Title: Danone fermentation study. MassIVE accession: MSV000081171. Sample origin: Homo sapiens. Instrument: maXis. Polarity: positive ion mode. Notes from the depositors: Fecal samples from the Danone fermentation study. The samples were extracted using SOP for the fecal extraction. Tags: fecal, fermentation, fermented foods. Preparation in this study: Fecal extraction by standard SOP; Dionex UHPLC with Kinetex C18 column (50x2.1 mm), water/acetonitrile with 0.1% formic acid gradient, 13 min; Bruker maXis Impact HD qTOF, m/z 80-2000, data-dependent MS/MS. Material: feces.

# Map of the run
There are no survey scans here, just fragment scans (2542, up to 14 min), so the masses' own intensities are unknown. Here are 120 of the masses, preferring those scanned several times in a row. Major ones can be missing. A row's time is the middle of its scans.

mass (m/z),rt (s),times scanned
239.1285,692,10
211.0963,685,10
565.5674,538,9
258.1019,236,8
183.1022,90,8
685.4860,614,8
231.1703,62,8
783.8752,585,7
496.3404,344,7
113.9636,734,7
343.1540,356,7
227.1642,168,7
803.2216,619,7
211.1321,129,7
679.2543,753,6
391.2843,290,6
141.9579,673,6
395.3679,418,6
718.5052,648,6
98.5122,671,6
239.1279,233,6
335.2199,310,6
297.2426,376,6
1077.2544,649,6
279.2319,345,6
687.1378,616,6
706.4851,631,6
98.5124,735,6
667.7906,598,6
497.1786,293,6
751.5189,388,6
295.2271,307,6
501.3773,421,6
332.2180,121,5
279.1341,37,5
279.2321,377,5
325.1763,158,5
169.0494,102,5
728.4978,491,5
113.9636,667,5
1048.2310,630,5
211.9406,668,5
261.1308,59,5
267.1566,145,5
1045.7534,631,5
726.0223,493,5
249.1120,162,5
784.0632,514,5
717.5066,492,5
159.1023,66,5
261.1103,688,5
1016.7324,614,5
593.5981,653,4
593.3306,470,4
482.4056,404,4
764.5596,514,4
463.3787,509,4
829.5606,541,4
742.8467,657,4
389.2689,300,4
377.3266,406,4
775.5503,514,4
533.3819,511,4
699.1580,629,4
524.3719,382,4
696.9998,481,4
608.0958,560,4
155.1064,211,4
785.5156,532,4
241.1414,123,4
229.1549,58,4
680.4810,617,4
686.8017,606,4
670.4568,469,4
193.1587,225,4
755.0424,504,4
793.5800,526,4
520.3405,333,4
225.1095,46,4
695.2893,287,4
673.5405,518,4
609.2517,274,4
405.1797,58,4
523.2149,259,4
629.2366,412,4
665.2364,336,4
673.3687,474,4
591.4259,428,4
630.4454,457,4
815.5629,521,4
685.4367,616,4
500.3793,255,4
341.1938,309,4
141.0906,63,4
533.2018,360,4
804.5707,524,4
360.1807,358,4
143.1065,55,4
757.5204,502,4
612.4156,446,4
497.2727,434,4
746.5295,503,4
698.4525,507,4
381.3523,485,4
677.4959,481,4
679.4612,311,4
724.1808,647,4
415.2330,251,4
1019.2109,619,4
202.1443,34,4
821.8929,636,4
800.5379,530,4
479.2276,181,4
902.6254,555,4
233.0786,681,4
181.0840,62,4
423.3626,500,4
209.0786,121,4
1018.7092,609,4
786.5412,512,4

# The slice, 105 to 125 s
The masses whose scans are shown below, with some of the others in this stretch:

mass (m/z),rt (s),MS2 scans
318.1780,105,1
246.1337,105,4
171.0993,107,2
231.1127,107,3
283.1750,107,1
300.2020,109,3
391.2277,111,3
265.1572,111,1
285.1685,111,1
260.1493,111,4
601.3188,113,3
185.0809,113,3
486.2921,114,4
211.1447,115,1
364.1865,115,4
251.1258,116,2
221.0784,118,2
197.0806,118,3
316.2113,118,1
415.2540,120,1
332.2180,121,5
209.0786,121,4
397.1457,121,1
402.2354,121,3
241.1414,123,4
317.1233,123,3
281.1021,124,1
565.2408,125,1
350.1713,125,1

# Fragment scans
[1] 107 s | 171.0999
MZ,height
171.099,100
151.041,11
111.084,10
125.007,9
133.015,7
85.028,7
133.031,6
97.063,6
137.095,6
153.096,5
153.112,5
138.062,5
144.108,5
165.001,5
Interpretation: Best ion formula, uncertain: C7H16NaO3+. This scan alone may not settle the call.

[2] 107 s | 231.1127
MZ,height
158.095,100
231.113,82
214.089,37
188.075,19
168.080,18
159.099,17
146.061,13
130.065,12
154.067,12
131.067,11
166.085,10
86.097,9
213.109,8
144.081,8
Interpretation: Ion formula C13H15N2O2+; adduct and structure open. This scan alone may not settle the call.

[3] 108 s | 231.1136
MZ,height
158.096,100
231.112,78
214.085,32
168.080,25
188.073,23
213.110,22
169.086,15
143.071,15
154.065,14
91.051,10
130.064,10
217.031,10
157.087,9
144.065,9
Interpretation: Best ion formula, uncertain: C13H15N2O2+. Estimated probability 0.84.
Structure candidates for C13H14N2O2 [M+H]+, most likely first: Tetrahydroharman-3-carboxylic acid, CC1NC(C(=O)O)Cc2c1[nH]c1ccccc21 (0.15); something else (0.85)
Peak assignments: 231.112 = C13H15N2O2+ (precursor); 168.080 = C12H10N+; 158.096 = C11H12N+; 154.065 = C11H8N+; 130.064 = C9H8N+; 91.051 = C2H7N2O2+

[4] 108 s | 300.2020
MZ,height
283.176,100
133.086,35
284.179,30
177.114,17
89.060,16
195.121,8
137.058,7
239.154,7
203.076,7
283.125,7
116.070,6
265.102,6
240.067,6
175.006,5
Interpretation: Best ion formula, uncertain: C12H30NO7+. This scan alone may not settle the call.

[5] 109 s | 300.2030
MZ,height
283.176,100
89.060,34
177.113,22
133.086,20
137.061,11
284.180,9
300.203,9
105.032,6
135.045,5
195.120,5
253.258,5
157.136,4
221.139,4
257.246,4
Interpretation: Tentatively Hexaethylene glycol, OCCOCCOCCOCCOCCOCCO (C12H26O7, [M+NH4]+). This scan alone may not settle the call. Estimated probability 0.54.
Structure candidates for C12H26O7 [M+NH4]+, most likely first: Hexaethylene glycol, OCCOCCOCCOCCOCCOCCO (0.54); something else (0.46)
Peak assignments: 300.203 = C12H30NO7+ (precursor); 283.176 = C12H27O7+; 133.086 = C6H13O3+; 89.060 = C4H9O2+

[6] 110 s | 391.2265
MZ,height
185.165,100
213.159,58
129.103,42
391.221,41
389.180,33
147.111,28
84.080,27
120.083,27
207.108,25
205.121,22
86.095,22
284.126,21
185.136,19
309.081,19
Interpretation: By mass alone: 84.080 C5H10N+. Often a marker: 84.080 (lysine or pipecolate immonium); isomers are possible.

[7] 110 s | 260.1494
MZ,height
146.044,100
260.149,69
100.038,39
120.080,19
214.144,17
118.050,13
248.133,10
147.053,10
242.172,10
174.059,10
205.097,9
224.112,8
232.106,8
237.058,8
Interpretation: Best ion formula, uncertain: C12H22NO5+. Estimated probability 0.85.
Peak assignments: 260.149 = C12H22NO5+ (precursor); 214.144 = C11H20NO3+; 146.044 = C5H8NO4+; 120.080 = C8H10N+; 118.050 = C4H8NO3+

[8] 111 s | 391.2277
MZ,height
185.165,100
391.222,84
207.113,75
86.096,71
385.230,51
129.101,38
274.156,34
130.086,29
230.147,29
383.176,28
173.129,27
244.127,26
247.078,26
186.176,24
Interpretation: Unassigned.

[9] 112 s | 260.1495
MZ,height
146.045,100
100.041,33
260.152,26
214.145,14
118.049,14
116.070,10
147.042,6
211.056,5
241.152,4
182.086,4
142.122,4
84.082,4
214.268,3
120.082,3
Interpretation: Ion formula C12H22NO5+; adduct and structure open. This scan alone may not settle the call. Estimated probability 0.96.
Peak assignments: 260.152 = C12H22NO5+ (precursor); 146.045 = C5H8NO4+; 142.122 = C8H16NO+; 118.049 = C4H8NO3+; 116.070 = C5H10NO2+

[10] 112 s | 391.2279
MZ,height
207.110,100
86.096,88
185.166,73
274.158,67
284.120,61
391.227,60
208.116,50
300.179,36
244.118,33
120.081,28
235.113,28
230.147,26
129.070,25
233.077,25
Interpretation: By mass alone: 129.070 C10H9+, 120.081 C8H10N+, 86.096 C5H12N+. Often a marker: 120.081 (phenylalanine immonium), 86.096 (leucine or isoleucine immonium); isomers are possible.

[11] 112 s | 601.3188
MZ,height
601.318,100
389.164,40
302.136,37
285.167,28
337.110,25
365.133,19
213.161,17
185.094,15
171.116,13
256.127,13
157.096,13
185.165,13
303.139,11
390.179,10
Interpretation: Best ion formula, uncertain: C26H45N6O10+. Estimated probability 0.54.
Structure candidates for C26H44N6O10 [M+H]+, most likely first: CC(C)CC(NC(=O)C(N)C(C)C)C(=O)NC(CO)C(=O)N1CCCC1C(=O)NC(C)C(=O)NC(CC(=O)O)C(=O)O (0.21); something else (0.79)
Peak assignments: 601.318 = C26H45N6O10+ (precursor); 390.179 = C20H26N2O6+•; 365.133 = C17H21N2O7+; 337.110 = C9H17N6O8+; 285.167 = C11H21N6O3+; 185.165 = C10H21N2O+; 185.094 = C11H11N3+•; 171.116 = C13H15+; 157.096 = C7H13N2O2+

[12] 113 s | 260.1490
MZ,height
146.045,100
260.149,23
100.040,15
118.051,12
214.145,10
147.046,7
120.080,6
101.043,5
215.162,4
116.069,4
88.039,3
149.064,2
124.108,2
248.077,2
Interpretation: Ion C12H22NO5+, likely [M+H]+ of C12H21NO5; structure open. This scan alone may not settle the call. Estimated probability 0.73.
Peak assignments: 260.149 = C12H22NO5+ (precursor); 146.045 = C5H8NO4+; 118.051 = C4H8NO3+

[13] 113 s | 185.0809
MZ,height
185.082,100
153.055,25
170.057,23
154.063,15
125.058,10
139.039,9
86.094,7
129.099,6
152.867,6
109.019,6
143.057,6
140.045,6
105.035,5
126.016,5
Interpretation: Neutral losses: CH4O to 153.055, C2H6O to 139.039. By mass alone: 139.039 C7H7O3+.

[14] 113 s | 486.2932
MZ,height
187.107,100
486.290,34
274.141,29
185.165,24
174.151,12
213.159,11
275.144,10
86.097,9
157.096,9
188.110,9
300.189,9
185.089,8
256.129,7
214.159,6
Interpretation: Ion C22H40N5O7+, likely [M+H]+ of C22H39N5O7; structure open. Estimated probability 0.94. Likely class: Polypeptides.
Peak assignments: 486.290 = C22H40N5O7+ (precursor); 256.129 = C11H18N3O4+; 214.159 = C15H20N+; 213.159 = C11H21N2O2+; 187.107 = C8H15N2O3+; 185.165 = C10H21N2O+; 157.096 = C7H13N2O2+; 86.097 = C5H12N+

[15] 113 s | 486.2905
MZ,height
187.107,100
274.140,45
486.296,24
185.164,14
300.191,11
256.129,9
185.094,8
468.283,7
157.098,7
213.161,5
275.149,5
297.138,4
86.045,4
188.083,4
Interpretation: Ion C22H40N5O7+, likely [M+H]+ of C22H39N5O7; structure open. Estimated probability 0.95. Likely class: Polypeptides.
Peak assignments: 486.296 = C22H40N5O7+ (precursor); 468.283 = C22H38N5O6+; 300.191 = C14H26N3O4+; 275.149 = C13H23O6+; 274.140 = C11H20N3O5+; 256.129 = C11H18N3O4+; 187.107 = C8H15N2O3+; 185.164 = C10H21N2O+; 157.098 = C7H13N2O2+

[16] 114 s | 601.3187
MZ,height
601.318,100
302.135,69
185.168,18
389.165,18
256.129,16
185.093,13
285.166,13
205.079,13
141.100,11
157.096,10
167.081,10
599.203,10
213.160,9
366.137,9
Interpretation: Best ion formula, uncertain: C26H45N6O10+. Estimated probability 0.57.
Structure candidates for C26H44N6O10 [M+H]+, most likely first: CC(C)CC(NC(=O)C(N)C(C)C)C(=O)NC(CO)C(=O)N1CCCC1C(=O)NC(C)C(=O)NC(CC(=O)O)C(=O)O (0.21); CCC(C)C(N)C(=O)NC(C(=O)NC(CO)C(=O)N1CCCC1C(=O)NCC(=O)NC(CCC(=O)O)C(=O)O)C(C)C (in silico) (0.04); something else (0.75)
Peak assignments: 601.318 = C26H45N6O10+ (precursor); 389.165 = C15H25N4O8+; 366.137 = C12H22N4O9+•; 302.135 = C12H20N3O6+; 256.129 = C11H18N3O4+; 213.160 = C11H21N2O2+; 185.093 = C8H13N2O3+; 167.081 = C8H11N2O2+; 157.096 = C7H13N2O2+

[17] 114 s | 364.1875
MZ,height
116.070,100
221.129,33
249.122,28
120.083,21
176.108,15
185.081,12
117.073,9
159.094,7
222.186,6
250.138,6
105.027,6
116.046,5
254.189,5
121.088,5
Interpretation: Ion C18H26N3O5+, likely [M+H]+ of C18H25N3O5; structure open. This scan alone may not settle the call. Estimated probability 0.76.
Structure candidates for C18H25N3O5 [M+H]+, most likely first: Thr-Phe-Pro, CC(O)C(N)C(=O)NC(Cc1ccccc1)C(=O)N1CCCC1C(=O)O (0.14); Phe-Thr-Pro, CC(O)C(NC(=O)C(N)Cc1ccccc1)C(=O)N1CCCC1C(=O)O (0.10); something else (0.76)
Peak assignments: 222.186 = C14H24NO+; 221.129 = C12H17N2O2+; 185.081 = C9H13O4+; 116.070 = C5H10NO2+; 116.046 = C3H6N3O2+

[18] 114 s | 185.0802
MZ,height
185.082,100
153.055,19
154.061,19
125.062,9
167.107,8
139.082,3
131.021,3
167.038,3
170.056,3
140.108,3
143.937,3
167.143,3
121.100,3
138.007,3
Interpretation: Tentatively 3,4,5-Trimethoxyphenol, COc1cc(O)cc(OC)c1OC (C9H12O4, [M+H]+).

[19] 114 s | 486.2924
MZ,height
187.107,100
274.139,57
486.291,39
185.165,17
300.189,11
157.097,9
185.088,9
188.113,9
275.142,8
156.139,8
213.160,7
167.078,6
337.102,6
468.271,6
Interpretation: Ion C22H40N5O7+, likely [M+H]+ of C22H39N5O7; structure open. Estimated probability 0.96. Likely class: Polypeptides.
Peak assignments: 486.291 = C22H40N5O7+ (precursor); 300.189 = C9H26N5O6+; 274.139 = C11H20N3O5+; 213.160 = C11H21N2O2+; 187.107 = C8H15N2O3+; 185.165 = C10H21N2O+; 157.097 = C7H13N2O2+; 156.139 = C9H18NO+

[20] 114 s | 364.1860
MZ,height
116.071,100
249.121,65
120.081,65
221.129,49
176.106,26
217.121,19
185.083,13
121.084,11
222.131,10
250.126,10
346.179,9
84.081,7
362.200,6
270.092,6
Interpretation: Ion C18H26N3O5+, likely [M+H]+ of C18H25N3O5; structure open. Estimated probability 0.82. Likely class: Carboxylic acids and derivatives.
Structure candidates for C18H25N3O5 [M+H]+, most likely first: Thr-Phe-Pro, CC(O)C(N)C(=O)NC(Cc1ccccc1)C(=O)N1CCCC1C(=O)O (0.19); Phe-Thr-Pro, CC(O)C(NC(=O)C(N)Cc1ccccc1)C(=O)N1CCCC1C(=O)O (0.14); NC(CCO)C(=O)NC(Cc1ccccc1)C(=O)N1CCCC1C(=O)O (in silico) (0.03); something else (0.64)
Peak assignments: 221.129 = C12H17N2O2+; 217.121 = C12H15N3O+•; 185.083 = C12H11NO+•; 120.081 = C8H10N+; 116.071 = C5H10NO2+; 84.081 = C5H10N+

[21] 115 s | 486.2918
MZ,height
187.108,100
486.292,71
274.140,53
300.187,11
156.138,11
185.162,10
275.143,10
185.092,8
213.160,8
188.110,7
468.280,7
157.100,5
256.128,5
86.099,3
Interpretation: Ion C22H40N5O7+, likely [M+H]+ of C22H39N5O7; structure open. Estimated probability 0.96. Likely class: Polypeptides.
Peak assignments: 486.292 = C22H40N5O7+ (precursor); 468.280 = C22H38N5O6+; 300.187 = C9H26N5O6+; 274.140 = C11H20N3O5+; 256.128 = C11H18N3O4+; 213.160 = C11H21N2O2+; 187.108 = C8H15N2O3+; 185.092 = C8H13N2O3+; 157.100 = C12H13+; 156.138 = C9H18NO+

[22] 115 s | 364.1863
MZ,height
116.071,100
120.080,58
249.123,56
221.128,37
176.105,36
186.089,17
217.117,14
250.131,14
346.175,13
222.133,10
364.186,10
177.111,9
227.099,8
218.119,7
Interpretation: [M+H]+ of C18H25N3O5; probably Phe-Thr-Pro, CC(O)C(NC(=O)C(N)Cc1ccccc1)C(=O)N1CCCC1C(=O)O or a near isomer. Estimated probability 0.71. Likely class: Carboxylic acids and derivatives.
Peak assignments: 364.186 = C18H26N3O5+ (precursor); 346.175 = C18H24N3O4+; 250.131 = C13H18N2O3+•; 249.123 = C13H17N2O3+; 221.128 = C12H17N2O2+; 120.080 = C8H10N+; 116.071 = C5H10NO2+

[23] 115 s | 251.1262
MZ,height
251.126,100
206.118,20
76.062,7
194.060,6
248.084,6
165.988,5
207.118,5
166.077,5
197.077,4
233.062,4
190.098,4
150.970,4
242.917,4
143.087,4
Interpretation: Best ion formula, uncertain: C12H20NaO4+. This scan alone may not settle the call.

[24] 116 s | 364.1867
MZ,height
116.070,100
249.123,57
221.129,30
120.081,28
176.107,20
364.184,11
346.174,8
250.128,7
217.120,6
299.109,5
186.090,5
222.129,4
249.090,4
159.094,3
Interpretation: [M+H]+ of C18H25N3O5; probably Phe-Thr-Pro, CC(O)C(NC(=O)C(N)Cc1ccccc1)C(=O)N1CCCC1C(=O)O or a near isomer. Estimated probability 0.71.
Peak assignments: 364.184 = C18H26N3O5+ (precursor); 249.123 = C13H17N2O3+; 221.129 = C12H17N2O2+; 176.107 = C11H14NO+; 120.081 = C8H10N+; 116.070 = C5H10NO2+

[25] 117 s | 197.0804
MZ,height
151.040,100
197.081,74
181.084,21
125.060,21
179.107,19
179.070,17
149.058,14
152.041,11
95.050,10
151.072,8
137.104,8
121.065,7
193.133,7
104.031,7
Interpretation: Ion C10H13O4+, likely [M+H]+ of C10H12O4; structure open. Estimated probability 0.82.
Peak assignments: 197.081 = C10H13O4+ (precursor); 179.070 = C10H11O3+; 151.040 = C8H7O3+; 125.060 = C7H9O2+; 121.065 = C8H9O+

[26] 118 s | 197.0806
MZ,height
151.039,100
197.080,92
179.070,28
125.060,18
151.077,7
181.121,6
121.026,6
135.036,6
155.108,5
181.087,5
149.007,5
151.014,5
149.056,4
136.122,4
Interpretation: Ion C10H13O4+, likely [M+H]+ of C10H12O4; structure open. Estimated probability 0.88.
Peak assignments: 197.080 = C10H13O4+ (precursor); 179.070 = C10H11O3+; 151.039 = C8H7O3+; 125.060 = C7H9O2+

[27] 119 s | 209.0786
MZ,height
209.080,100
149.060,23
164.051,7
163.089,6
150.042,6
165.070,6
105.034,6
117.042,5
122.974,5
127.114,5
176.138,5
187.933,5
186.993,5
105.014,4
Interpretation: Best ion formula, uncertain: C9H14NaO4+. This scan alone may not settle the call.

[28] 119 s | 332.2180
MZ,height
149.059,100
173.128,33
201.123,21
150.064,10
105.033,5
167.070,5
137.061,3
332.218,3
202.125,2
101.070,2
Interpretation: Ion C15H30N3O5+, likely [M+H]+ of C15H29N3O5; structure open. Estimated probability 0.93.
Structure candidates for C15H29N3O5 [M+H]+, most likely first: Ser-Leu-Leu, CC(C)CC(NC(=O)C(CC(C)C)NC(=O)C(N)CO)C(=O)O (0.15); Ser-Ile-Leu, CCC(C)C(NC(=O)C(N)CO)C(=O)NC(CC(C)C)C(=O)O (0.05); Ser-Leu-Ile, CCC(C)C(NC(=O)C(CC(C)C)NC(=O)C(N)CO)C(=O)O (0.04); Ser-Ile-Ile, CCC(C)C(NC(=O)C(NC(=O)C(N)CO)C(C)CC)C(=O)O (0.04); something else (0.72)
Peak assignments: 332.218 = C15H30N3O5+ (precursor); 201.123 = C9H17N2O3+; 173.128 = C8H17N2O2+; 167.070 = C9H11O3+; 149.059 = C9H9O2+; 105.033 = C7H5O+

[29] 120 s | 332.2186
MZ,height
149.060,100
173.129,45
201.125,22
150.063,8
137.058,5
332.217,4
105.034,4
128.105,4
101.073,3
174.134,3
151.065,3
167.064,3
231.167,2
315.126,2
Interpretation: Ion C15H30N3O5+, likely [M+H]+ of C15H29N3O5; structure open. Estimated probability 0.94.
Structure candidates for C15H29N3O5 [M+H]+, most likely first: Ser-Leu-Leu, CC(C)CC(NC(=O)C(CC(C)C)NC(=O)C(N)CO)C(=O)O (0.15); Ser-Ile-Leu, CCC(C)C(NC(=O)C(N)CO)C(=O)NC(CC(C)C)C(=O)O (0.05); Ser-Leu-Ile, CCC(C)C(NC(=O)C(CC(C)C)NC(=O)C(N)CO)C(=O)O (0.04); Ser-Ile-Ile, CCC(C)C(NC(=O)C(NC(=O)C(N)CO)C(C)CC)C(=O)O (0.04); something else (0.72)
Peak assignments: 332.217 = C15H30N3O5+ (precursor); 173.129 = C8H17N2O2+; 149.060 = C9H9O2+; 105.034 = C7H5O+

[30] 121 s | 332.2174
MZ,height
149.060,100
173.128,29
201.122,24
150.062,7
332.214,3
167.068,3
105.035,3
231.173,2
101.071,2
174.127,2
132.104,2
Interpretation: Ion C15H30N3O5+, likely [M+H]+ of C15H29N3O5; structure open. Estimated probability 0.93.
Structure candidates for C15H29N3O5 [M+H]+, most likely first: Ser-Leu-Leu, CC(C)CC(NC(=O)C(CC(C)C)NC(=O)C(N)CO)C(=O)O (0.15); Ser-Ile-Leu, CCC(C)C(NC(=O)C(N)CO)C(=O)NC(CC(C)C)C(=O)O (0.05); Ser-Leu-Ile, CCC(C)C(NC(=O)C(CC(C)C)NC(=O)C(N)CO)C(=O)O (0.04); Ser-Ile-Ile, CCC(C)C(NC(=O)C(NC(=O)C(N)CO)C(C)CC)C(=O)O (0.04); something else (0.72)
Peak assignments: 332.214 = C15H30N3O5+ (precursor); 173.128 = C8H17N2O2+; 149.060 = C9H9O2+

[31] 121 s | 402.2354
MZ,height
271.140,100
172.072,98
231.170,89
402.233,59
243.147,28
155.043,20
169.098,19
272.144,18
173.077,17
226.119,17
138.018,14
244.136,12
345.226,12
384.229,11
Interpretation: No annotation.

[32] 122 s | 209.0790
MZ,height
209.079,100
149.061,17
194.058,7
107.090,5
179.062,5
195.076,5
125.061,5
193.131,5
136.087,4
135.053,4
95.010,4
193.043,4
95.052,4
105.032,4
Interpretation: Best ion formula, uncertain: C9H14NaO4+. This scan alone may not settle the call.

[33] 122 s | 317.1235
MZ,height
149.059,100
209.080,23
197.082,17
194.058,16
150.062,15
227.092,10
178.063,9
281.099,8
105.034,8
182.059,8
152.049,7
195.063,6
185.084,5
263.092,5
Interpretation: Ion formula C14H21O8+; adduct and structure open. May be an in-source fragment. Estimated probability 0.98.
Peak assignments: 263.092 = C14H15O5+; 227.092 = C11H15O5+; 209.080 = C11H13O4+; 197.082 = C10H13O4+; 149.059 = C9H9O2+; 105.034 = C7H5O+

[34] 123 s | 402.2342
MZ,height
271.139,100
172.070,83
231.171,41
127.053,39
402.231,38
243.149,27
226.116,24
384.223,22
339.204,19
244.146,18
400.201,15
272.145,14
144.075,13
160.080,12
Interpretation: Best ion formula, uncertain: C17H32N5O6+. Estimated probability 0.63.
Peak assignments: 402.231 = C17H32N5O6+ (precursor); 384.223 = C17H30N5O5+; 339.204 = C16H27N4O4+; 271.139 = C11H19N4O4+; 243.149 = C15H19N2O+; 231.171 = C11H23N2O3+; 127.053 = C10H7+

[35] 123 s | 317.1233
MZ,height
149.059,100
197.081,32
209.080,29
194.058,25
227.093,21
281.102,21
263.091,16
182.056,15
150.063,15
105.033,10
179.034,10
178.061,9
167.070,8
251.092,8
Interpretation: Ion formula C14H21O8+; adduct and structure open. May be an in-source fragment. Estimated probability 0.98.
Peak assignments: 281.102 = C14H17O6+; 263.091 = C14H15O5+; 251.092 = C13H15O5+; 209.080 = C11H13O4+; 197.081 = C10H13O4+; 194.058 = C10H10O4+•; 167.070 = C9H11O3+; 149.059 = C9H9O2+; 105.033 = C7H5O+

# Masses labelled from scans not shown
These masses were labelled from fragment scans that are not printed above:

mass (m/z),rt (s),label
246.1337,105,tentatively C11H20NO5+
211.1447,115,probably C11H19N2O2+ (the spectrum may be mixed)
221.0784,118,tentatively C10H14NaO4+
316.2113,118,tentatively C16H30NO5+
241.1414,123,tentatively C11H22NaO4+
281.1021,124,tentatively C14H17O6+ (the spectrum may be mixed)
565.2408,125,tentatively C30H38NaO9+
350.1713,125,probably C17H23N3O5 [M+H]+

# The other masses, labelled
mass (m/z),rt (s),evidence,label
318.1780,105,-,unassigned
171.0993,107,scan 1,tentatively C7H16NaO3+
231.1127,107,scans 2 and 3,probably C13H15N2O2+
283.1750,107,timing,"probably [M+H]+ of the molecule that gives 300.2020 (tentatively Hexaethylene glycol), usually a lab contaminant"
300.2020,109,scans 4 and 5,"tentatively Hexaethylene glycol, C12H26O7 [M+NH4]+, usually a lab contaminant"
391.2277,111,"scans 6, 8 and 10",unassigned
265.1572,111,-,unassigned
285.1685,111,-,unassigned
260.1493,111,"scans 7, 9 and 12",probably C12H21NO5 [M+H]+
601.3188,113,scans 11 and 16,tentatively C26H45N6O10+
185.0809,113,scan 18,"tentatively 3,4,5-Trimethoxyphenol, C9H12O4 [M+H]+"
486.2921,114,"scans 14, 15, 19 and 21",probably C22H39N5O7 [M+H]+
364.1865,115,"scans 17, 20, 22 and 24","likely Phe-Thr-Pro or an isomer, C18H25N3O5 [M+H]+"
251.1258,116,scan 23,tentatively C12H20NaO4+
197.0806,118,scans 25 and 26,probably C10H12O4 [M+H]+
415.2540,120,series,"probably a PEG-type polymer or detergent, one of a series 44.026 Da apart in neutral mass"
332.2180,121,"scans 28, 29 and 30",probably C15H29N3O5 [M+H]+
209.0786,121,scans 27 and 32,tentatively C9H14NaO4+
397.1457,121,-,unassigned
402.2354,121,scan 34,tentatively C17H32N5O6+
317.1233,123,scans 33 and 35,C14H21O8+

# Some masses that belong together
- At 109 s, 2 masses probably come from one molecule, tentatively Hexaethylene glycol (C12H26O7), usually a lab contaminant: 300.2020 [M+NH4]+ and 283.1750 [M+H]+.